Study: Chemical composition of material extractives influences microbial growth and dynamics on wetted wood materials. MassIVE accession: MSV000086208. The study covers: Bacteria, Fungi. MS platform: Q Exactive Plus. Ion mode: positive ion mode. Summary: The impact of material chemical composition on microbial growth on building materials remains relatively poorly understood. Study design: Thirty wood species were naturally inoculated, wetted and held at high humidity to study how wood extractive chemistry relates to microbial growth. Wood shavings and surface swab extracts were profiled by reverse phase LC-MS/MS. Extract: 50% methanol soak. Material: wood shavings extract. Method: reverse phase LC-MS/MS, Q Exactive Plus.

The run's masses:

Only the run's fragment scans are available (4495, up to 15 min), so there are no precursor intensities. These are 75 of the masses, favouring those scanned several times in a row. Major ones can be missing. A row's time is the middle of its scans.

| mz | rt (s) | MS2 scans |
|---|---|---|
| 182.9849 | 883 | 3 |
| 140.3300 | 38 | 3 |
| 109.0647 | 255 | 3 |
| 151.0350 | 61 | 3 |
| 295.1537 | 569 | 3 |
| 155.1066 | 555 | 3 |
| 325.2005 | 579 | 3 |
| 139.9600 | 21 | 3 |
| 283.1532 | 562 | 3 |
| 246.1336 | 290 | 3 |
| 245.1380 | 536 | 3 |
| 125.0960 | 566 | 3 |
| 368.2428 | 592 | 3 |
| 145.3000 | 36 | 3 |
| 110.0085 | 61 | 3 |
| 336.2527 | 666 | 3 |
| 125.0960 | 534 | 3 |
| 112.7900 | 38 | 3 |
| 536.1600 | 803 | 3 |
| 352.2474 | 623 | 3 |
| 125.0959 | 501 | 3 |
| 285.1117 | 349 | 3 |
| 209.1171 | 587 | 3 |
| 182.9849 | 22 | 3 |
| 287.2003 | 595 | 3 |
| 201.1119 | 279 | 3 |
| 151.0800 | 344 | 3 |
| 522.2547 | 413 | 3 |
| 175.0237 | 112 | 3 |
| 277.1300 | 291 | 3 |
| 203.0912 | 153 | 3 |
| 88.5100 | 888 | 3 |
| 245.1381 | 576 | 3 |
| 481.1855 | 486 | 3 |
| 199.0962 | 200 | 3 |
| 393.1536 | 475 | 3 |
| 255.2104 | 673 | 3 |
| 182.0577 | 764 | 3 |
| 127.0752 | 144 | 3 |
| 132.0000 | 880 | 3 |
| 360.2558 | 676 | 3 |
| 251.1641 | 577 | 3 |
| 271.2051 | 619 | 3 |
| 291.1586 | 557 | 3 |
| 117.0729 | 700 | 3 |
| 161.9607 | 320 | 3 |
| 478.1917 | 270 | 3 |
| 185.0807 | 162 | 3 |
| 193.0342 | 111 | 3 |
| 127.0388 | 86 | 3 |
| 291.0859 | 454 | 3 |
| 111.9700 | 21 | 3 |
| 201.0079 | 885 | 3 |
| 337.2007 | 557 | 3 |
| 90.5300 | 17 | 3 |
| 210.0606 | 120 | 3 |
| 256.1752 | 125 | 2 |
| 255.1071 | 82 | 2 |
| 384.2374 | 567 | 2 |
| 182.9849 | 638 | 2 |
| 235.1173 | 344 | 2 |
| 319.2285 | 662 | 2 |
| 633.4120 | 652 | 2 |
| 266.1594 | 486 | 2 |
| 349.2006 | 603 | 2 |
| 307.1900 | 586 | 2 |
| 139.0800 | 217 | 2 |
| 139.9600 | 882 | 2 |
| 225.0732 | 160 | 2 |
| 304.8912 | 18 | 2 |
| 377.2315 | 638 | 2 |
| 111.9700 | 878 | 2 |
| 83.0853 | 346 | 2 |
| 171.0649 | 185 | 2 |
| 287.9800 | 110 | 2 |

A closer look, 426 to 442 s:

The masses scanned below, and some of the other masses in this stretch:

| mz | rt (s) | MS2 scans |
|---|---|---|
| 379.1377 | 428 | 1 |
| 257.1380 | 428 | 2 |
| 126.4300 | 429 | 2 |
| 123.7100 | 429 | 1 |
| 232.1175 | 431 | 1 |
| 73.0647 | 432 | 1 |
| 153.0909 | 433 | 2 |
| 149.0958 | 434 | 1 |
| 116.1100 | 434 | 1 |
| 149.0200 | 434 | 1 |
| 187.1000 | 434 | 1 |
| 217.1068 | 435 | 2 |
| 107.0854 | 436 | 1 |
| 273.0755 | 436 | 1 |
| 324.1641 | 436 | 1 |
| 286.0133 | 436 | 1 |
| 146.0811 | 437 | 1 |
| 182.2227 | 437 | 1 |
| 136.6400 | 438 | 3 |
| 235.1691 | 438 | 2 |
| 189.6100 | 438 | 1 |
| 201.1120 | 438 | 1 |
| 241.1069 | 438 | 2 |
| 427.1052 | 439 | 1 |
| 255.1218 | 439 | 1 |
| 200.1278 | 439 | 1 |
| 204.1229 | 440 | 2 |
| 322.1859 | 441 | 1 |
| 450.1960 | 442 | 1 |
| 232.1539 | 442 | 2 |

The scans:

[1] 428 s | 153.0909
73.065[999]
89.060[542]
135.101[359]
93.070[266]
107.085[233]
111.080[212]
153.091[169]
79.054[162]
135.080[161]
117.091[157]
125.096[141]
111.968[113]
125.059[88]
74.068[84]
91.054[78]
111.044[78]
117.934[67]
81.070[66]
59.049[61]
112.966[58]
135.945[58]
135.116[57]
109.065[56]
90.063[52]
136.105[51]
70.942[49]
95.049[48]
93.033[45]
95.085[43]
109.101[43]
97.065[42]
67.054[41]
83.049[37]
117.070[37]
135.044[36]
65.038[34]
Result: Ion C9H13O2+, likely [M+H]+ of C9H12O2; structure open. (p = 0.76).
Peak assignments: 59.049 = C3H7O+ (loss of C6H6O); 67.054 = C5H7+ (loss of C4H6O2); 73.065 = C4H9O+ (loss of C5H4O); 79.054 = C6H7+ (loss of C3H6O2); 81.070 = C6H9+ (loss of C3H4O2); 91.054 = C7H7+ (loss of C2H6O2); 93.033 = C6H5O+ (loss of C3H8O); 93.070 = C7H9+ (loss of C2H4O2); 95.049 = C6H7O+ (loss of C3H6O); 95.085 = C7H11+ (loss of C2H2O2); 97.065 = C6H9O+ (loss of C3H4O); 107.085 = C8H11+ (loss of CH2O2); 109.065 = C7H9O+ (loss of C2H4O); 109.101 = C8H13+ (loss of CO2); 111.044 = C6H7O2+ (loss of C3H6); 111.080 = C7H11O+ (loss of C2H2O); 125.059 = C7H9O2+ (loss of C2H4); 125.096 = C8H13O+ (loss of CO); 135.080 = C9H11O+ (loss of H2O); 153.091 = C9H13O2+ precursor

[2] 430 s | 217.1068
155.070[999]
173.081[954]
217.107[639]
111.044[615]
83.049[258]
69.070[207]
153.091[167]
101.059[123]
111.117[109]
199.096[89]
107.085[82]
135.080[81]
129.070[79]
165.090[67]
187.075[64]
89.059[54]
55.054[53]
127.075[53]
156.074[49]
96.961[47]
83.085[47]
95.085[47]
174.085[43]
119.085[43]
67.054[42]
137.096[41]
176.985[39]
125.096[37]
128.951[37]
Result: Composition C10H17O5+; not identified further. (p = 0.93).
Peak assignments: 55.054 = C4H7+; 67.054 = C5H7+; 69.070 = C5H9+; 83.049 = C5H7O+; 83.085 = C6H11+; 89.059 = C4H9O2+; 95.085 = C7H11+; 101.059 = C5H9O2+; 107.085 = C8H11+; 111.044 = C6H7O2+; 111.117 = C8H15+; 119.085 = C9H11+; 127.075 = C7H11O2+ (loss of C3H6O3); 135.080 = C9H11O+; 137.096 = C9H13O+ (loss of CH4O4); 153.091 = C9H13O2+ (loss of CH2O2 + H2O); 155.070 = C8H11O3+ (loss of C2H6O2); 173.081 = C8H13O4+ (loss of C2H4O); 199.096 = C10H15O4+ (loss of H2O); 217.107 = C10H17O5+ precursor

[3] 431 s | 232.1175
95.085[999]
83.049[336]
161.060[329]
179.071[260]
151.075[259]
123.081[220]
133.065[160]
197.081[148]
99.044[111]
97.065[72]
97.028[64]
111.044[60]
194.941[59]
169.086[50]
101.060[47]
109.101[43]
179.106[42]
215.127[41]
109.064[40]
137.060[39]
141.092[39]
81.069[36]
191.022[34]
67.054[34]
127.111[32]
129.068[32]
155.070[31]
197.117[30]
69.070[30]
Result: Ion C10H18NO5+, likely [M+NH4]+ of C10H14O5; structure open. (p = 0.98).
Peak assignments: 83.049 = C5H7O+; 95.085 = C7H11+; 97.028 = C5H5O2+; 97.065 = C6H9O+; 99.044 = C5H7O2+; 101.060 = C5H9O2+; 109.064 = C7H9O+; 109.101 = C8H13+; 111.044 = C6H7O2+; 123.081 = C8H11O+; 133.065 = C9H9O+; 151.075 = C9H11O2+; 161.060 = C10H9O2+; 169.086 = C9H13O3+ (loss of CH5NO2); 179.071 = C10H11O3+ (loss of 2 H2O + NH3); 197.081 = C10H13O4+ (loss of H2O + NH3)

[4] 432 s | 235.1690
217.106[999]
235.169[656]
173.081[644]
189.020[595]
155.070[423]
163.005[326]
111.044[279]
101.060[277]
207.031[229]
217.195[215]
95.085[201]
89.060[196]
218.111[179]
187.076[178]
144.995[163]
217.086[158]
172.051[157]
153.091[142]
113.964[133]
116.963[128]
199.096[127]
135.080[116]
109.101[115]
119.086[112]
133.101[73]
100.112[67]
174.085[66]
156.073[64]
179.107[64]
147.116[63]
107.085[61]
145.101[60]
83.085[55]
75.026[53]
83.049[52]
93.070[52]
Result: Ion formula probably C15H23O2+. Some main peaks are unassigned, so the spectrum may be mixed.

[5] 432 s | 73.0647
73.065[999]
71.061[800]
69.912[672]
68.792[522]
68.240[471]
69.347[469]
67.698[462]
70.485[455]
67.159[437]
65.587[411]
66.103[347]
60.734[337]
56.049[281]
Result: Composition C4H9O+; not identified further. A better scan would help confirm this.

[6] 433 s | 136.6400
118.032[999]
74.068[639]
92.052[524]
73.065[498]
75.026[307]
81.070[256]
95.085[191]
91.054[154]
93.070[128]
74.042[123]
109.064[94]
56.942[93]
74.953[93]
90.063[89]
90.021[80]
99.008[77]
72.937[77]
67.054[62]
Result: No annotation.

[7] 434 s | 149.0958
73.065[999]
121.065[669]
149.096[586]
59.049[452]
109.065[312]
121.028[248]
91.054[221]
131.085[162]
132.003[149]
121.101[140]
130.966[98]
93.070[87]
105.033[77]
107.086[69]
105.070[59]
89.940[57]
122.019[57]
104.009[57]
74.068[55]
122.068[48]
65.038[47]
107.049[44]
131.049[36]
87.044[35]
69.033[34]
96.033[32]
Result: Composition C10H13O+; not identified further. (p = 1.00).
Peak assignments: 59.049 = C3H7O+ (loss of C7H6); 65.038 = C5H5+ (loss of C5H8O); 73.065 = C4H9O+ (loss of C6H4); 91.054 = C7H7+ (loss of C3H6O); 93.070 = C7H9+ (loss of C3H4O); 105.033 = C7H5O+ (loss of C3H8); 105.070 = C8H9+ (loss of C2H4O); 107.049 = C7H7O+ (loss of C3H6); 107.086 = C8H11+ (loss of C2H2O); 109.065 = C7H9O+ (loss of C3H4); 121.065 = C8H9O+ (loss of C2H4); 121.101 = C9H13+ (loss of CO); 131.085 = C10H11+ (loss of H2O); 149.096 = C10H13O+ precursor

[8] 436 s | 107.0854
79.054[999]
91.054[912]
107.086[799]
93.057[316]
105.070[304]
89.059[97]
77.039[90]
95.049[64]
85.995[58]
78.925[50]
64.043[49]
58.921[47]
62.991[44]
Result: Composition C8H11+; not identified further. (p = 1.00).
Peak assignments: 77.039 = C6H5+ (loss of C2H6); 79.054 = C6H7+ (loss of C2H4); 91.054 = C7H7+ (loss of CH4); 107.086 = C8H11+ precursor
Chance of each structure for C8H12O [M+H-H2O]+: 2,5-dimethylcyclohexa-2,4-dien-1-ol, CC1=CC=C(C)C(O)C1: 7%; 1,5-dimethylcyclohexa-2,4-dien-1-ol, CC1=CC=CC(C)(O)C1: 6%; 1,4-dimethylcyclohexa-2,4-dien-1-ol, CC1=CCC(C)(O)C=C1: 5%; something else: 82%

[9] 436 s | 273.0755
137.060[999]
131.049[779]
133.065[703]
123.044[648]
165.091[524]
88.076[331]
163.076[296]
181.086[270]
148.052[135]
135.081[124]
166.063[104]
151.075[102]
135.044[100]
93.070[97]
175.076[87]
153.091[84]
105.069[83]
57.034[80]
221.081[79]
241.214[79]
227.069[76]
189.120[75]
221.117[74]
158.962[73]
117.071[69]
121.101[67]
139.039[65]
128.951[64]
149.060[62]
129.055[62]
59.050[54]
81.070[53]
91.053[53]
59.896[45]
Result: Ion C15H13O5+, likely [M+H]+ of C15H12O5; structure open. (p = 0.84).
Peak assignments: 57.034 = C3H5O+; 59.050 = C3H7O+; 91.053 = C7H7+; 93.070 = C7H9+; 105.069 = C8H9+; 123.044 = C7H7O2+; 131.049 = C9H7O+; 133.065 = C9H9O+; 135.044 = C8H7O2+; 137.060 = C8H9O2+; 139.039 = C7H7O3+; 148.052 = C9H8O2+•; 149.060 = C9H9O2+; 166.063 = C9H10O3+•; 175.076 = C11H11O2+ (loss of C4H2O3); 227.069 = C14H11O3+ (loss of CH2O2)

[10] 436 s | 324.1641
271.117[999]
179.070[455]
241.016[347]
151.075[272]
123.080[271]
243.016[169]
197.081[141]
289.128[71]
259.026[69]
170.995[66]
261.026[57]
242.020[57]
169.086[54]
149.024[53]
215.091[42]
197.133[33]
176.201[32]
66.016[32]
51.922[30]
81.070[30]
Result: A weak lead: MG 10:2;O4, C13H22O8, [M+NH4]+. (p = 0.51).
Peak assignments: 123.080 = C8H11O+; 149.024 = C8H5O3+; 151.075 = C9H11O2+; 169.086 = C9H13O3+; 179.070 = C10H11O3+; 197.081 = C10H13O4+; 215.091 = C10H15O5+; 271.117 = C13H19O6+ (loss of 2 H2O + NH3); 289.128 = C13H21O7+ (loss of H2O + NH3)

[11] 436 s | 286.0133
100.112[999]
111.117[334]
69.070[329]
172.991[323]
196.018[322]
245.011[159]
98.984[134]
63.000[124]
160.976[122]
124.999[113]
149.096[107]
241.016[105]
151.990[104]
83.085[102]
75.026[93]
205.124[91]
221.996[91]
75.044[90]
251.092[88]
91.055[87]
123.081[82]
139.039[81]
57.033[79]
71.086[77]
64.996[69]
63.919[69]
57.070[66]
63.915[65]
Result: Small ions: 139.039 C7H7O3+, 91.055 C7H7+, 83.085 C6H11+, 75.044 C3H7O2+, 71.086 C5H11+, 69.070 C5H9+, 57.070 C4H9+, 57.033 C3H5O+.

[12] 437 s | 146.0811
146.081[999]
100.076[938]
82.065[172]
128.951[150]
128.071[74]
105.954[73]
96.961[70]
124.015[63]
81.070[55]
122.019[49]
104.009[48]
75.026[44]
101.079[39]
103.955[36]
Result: Ion C6H12NO3+, likely [M+H]+ of C6H11NO3; structure open. (p = 0.96).
Peak assignments: 82.065 = C5H8N+ (loss of CH2O2 + H2O); 100.076 = C5H10NO+ (loss of CH2O2); 128.071 = C6H10NO2+ (loss of H2O); 146.081 = C6H12NO3+ precursor

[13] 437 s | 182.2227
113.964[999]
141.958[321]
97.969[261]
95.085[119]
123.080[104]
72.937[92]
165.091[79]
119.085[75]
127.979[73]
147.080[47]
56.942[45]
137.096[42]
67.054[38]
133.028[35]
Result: Not annotated.

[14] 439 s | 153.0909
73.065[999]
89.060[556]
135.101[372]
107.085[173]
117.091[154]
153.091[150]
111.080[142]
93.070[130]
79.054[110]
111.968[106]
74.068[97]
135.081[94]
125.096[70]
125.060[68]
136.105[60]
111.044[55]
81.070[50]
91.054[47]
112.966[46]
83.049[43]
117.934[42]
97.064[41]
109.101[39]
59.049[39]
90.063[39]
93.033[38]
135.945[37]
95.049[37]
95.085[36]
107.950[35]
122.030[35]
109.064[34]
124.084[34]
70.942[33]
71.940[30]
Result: Ion C9H13O2+, likely [M+H]+ of C9H12O2; structure open. (p = 0.75).
Peak assignments: 73.065 = C4H9O+ (loss of C5H4O); 79.054 = C6H7+ (loss of C3H6O2); 81.070 = C6H9+ (loss of C3H4O2); 83.049 = C5H7O+ (loss of C4H6O); 91.054 = C7H7+ (loss of C2H6O2); 93.070 = C7H9+ (loss of C2H4O2); 97.064 = C6H9O+ (loss of C3H4O); 107.085 = C8H11+ (loss of CH2O2); 111.044 = C6H7O2+ (loss of C3H6); 111.080 = C7H11O+ (loss of C2H2O); 125.060 = C7H9O2+ (loss of C2H4); 125.096 = C8H13O+ (loss of CO); 135.081 = C9H11O+ (loss of H2O); 153.091 = C9H13O2+ precursor

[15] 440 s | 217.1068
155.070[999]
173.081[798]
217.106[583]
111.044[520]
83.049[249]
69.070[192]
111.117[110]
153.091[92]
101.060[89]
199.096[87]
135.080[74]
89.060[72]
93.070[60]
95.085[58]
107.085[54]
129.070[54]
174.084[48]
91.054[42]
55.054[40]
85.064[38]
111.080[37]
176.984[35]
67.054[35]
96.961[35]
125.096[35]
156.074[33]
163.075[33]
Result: Composition C10H17O5+; not identified further. (p = 0.93).
Peak assignments: 55.054 = C4H7+; 69.070 = C5H9+; 83.049 = C5H7O+; 89.060 = C4H9O2+; 91.054 = C7H7+; 93.070 = C7H9+; 95.085 = C7H11+; 101.060 = C5H9O2+; 107.085 = C8H11+; 111.044 = C6H7O2+; 111.117 = C8H15+; 135.080 = C9H11O+; 153.091 = C9H13O2+ (loss of CH2O2 + H2O); 155.070 = C8H11O3+ (loss of C2H6O2); 173.081 = C8H13O4+ (loss of C2H4O); 199.096 = C10H15O4+ (loss of H2O); 217.106 = C10H17O5+ precursor

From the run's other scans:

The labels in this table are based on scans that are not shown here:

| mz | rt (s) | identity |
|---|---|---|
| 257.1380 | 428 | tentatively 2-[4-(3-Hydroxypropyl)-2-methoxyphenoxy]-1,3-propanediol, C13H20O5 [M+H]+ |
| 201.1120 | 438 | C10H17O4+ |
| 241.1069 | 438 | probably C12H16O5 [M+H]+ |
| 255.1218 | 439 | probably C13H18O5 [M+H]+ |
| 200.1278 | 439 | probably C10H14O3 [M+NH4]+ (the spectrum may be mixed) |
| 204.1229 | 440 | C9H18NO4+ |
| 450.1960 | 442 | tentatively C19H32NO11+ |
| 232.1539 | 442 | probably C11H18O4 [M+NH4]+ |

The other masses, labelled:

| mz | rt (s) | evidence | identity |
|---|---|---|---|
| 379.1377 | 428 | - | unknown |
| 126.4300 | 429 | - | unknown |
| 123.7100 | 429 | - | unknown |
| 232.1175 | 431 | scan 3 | probably C10H14O5 [M+NH4]+ |
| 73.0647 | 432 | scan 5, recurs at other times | probably C4H9O+ (perhaps background, or a peak's tail) |
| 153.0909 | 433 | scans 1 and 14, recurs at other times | probably C9H12O2 [M+H]+ (perhaps background, or a peak's tail) |
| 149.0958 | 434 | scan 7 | C10H13O+ |
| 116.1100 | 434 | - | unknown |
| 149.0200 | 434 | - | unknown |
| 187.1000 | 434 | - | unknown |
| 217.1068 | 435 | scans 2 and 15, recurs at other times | C10H17O5+ (perhaps background, or a peak's tail) |
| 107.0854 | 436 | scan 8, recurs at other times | C8H11+ (perhaps background, or a peak's tail) |
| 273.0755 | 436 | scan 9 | probably C15H12O5 [M+H]+ |
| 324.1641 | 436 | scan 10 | tentatively MG 10:2;O4, C13H22O8 [M+NH4]+ |
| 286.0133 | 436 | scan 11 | unknown |
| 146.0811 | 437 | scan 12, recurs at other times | probably C6H11NO3 [M+H]+ (perhaps background, or a peak's tail) |
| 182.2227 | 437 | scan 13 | unknown |
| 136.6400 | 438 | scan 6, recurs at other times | unknown (perhaps background, or a peak's tail) |
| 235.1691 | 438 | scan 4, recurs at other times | tentatively C15H23O2+ (the spectrum may be mixed) (perhaps background, or a peak's tail) |
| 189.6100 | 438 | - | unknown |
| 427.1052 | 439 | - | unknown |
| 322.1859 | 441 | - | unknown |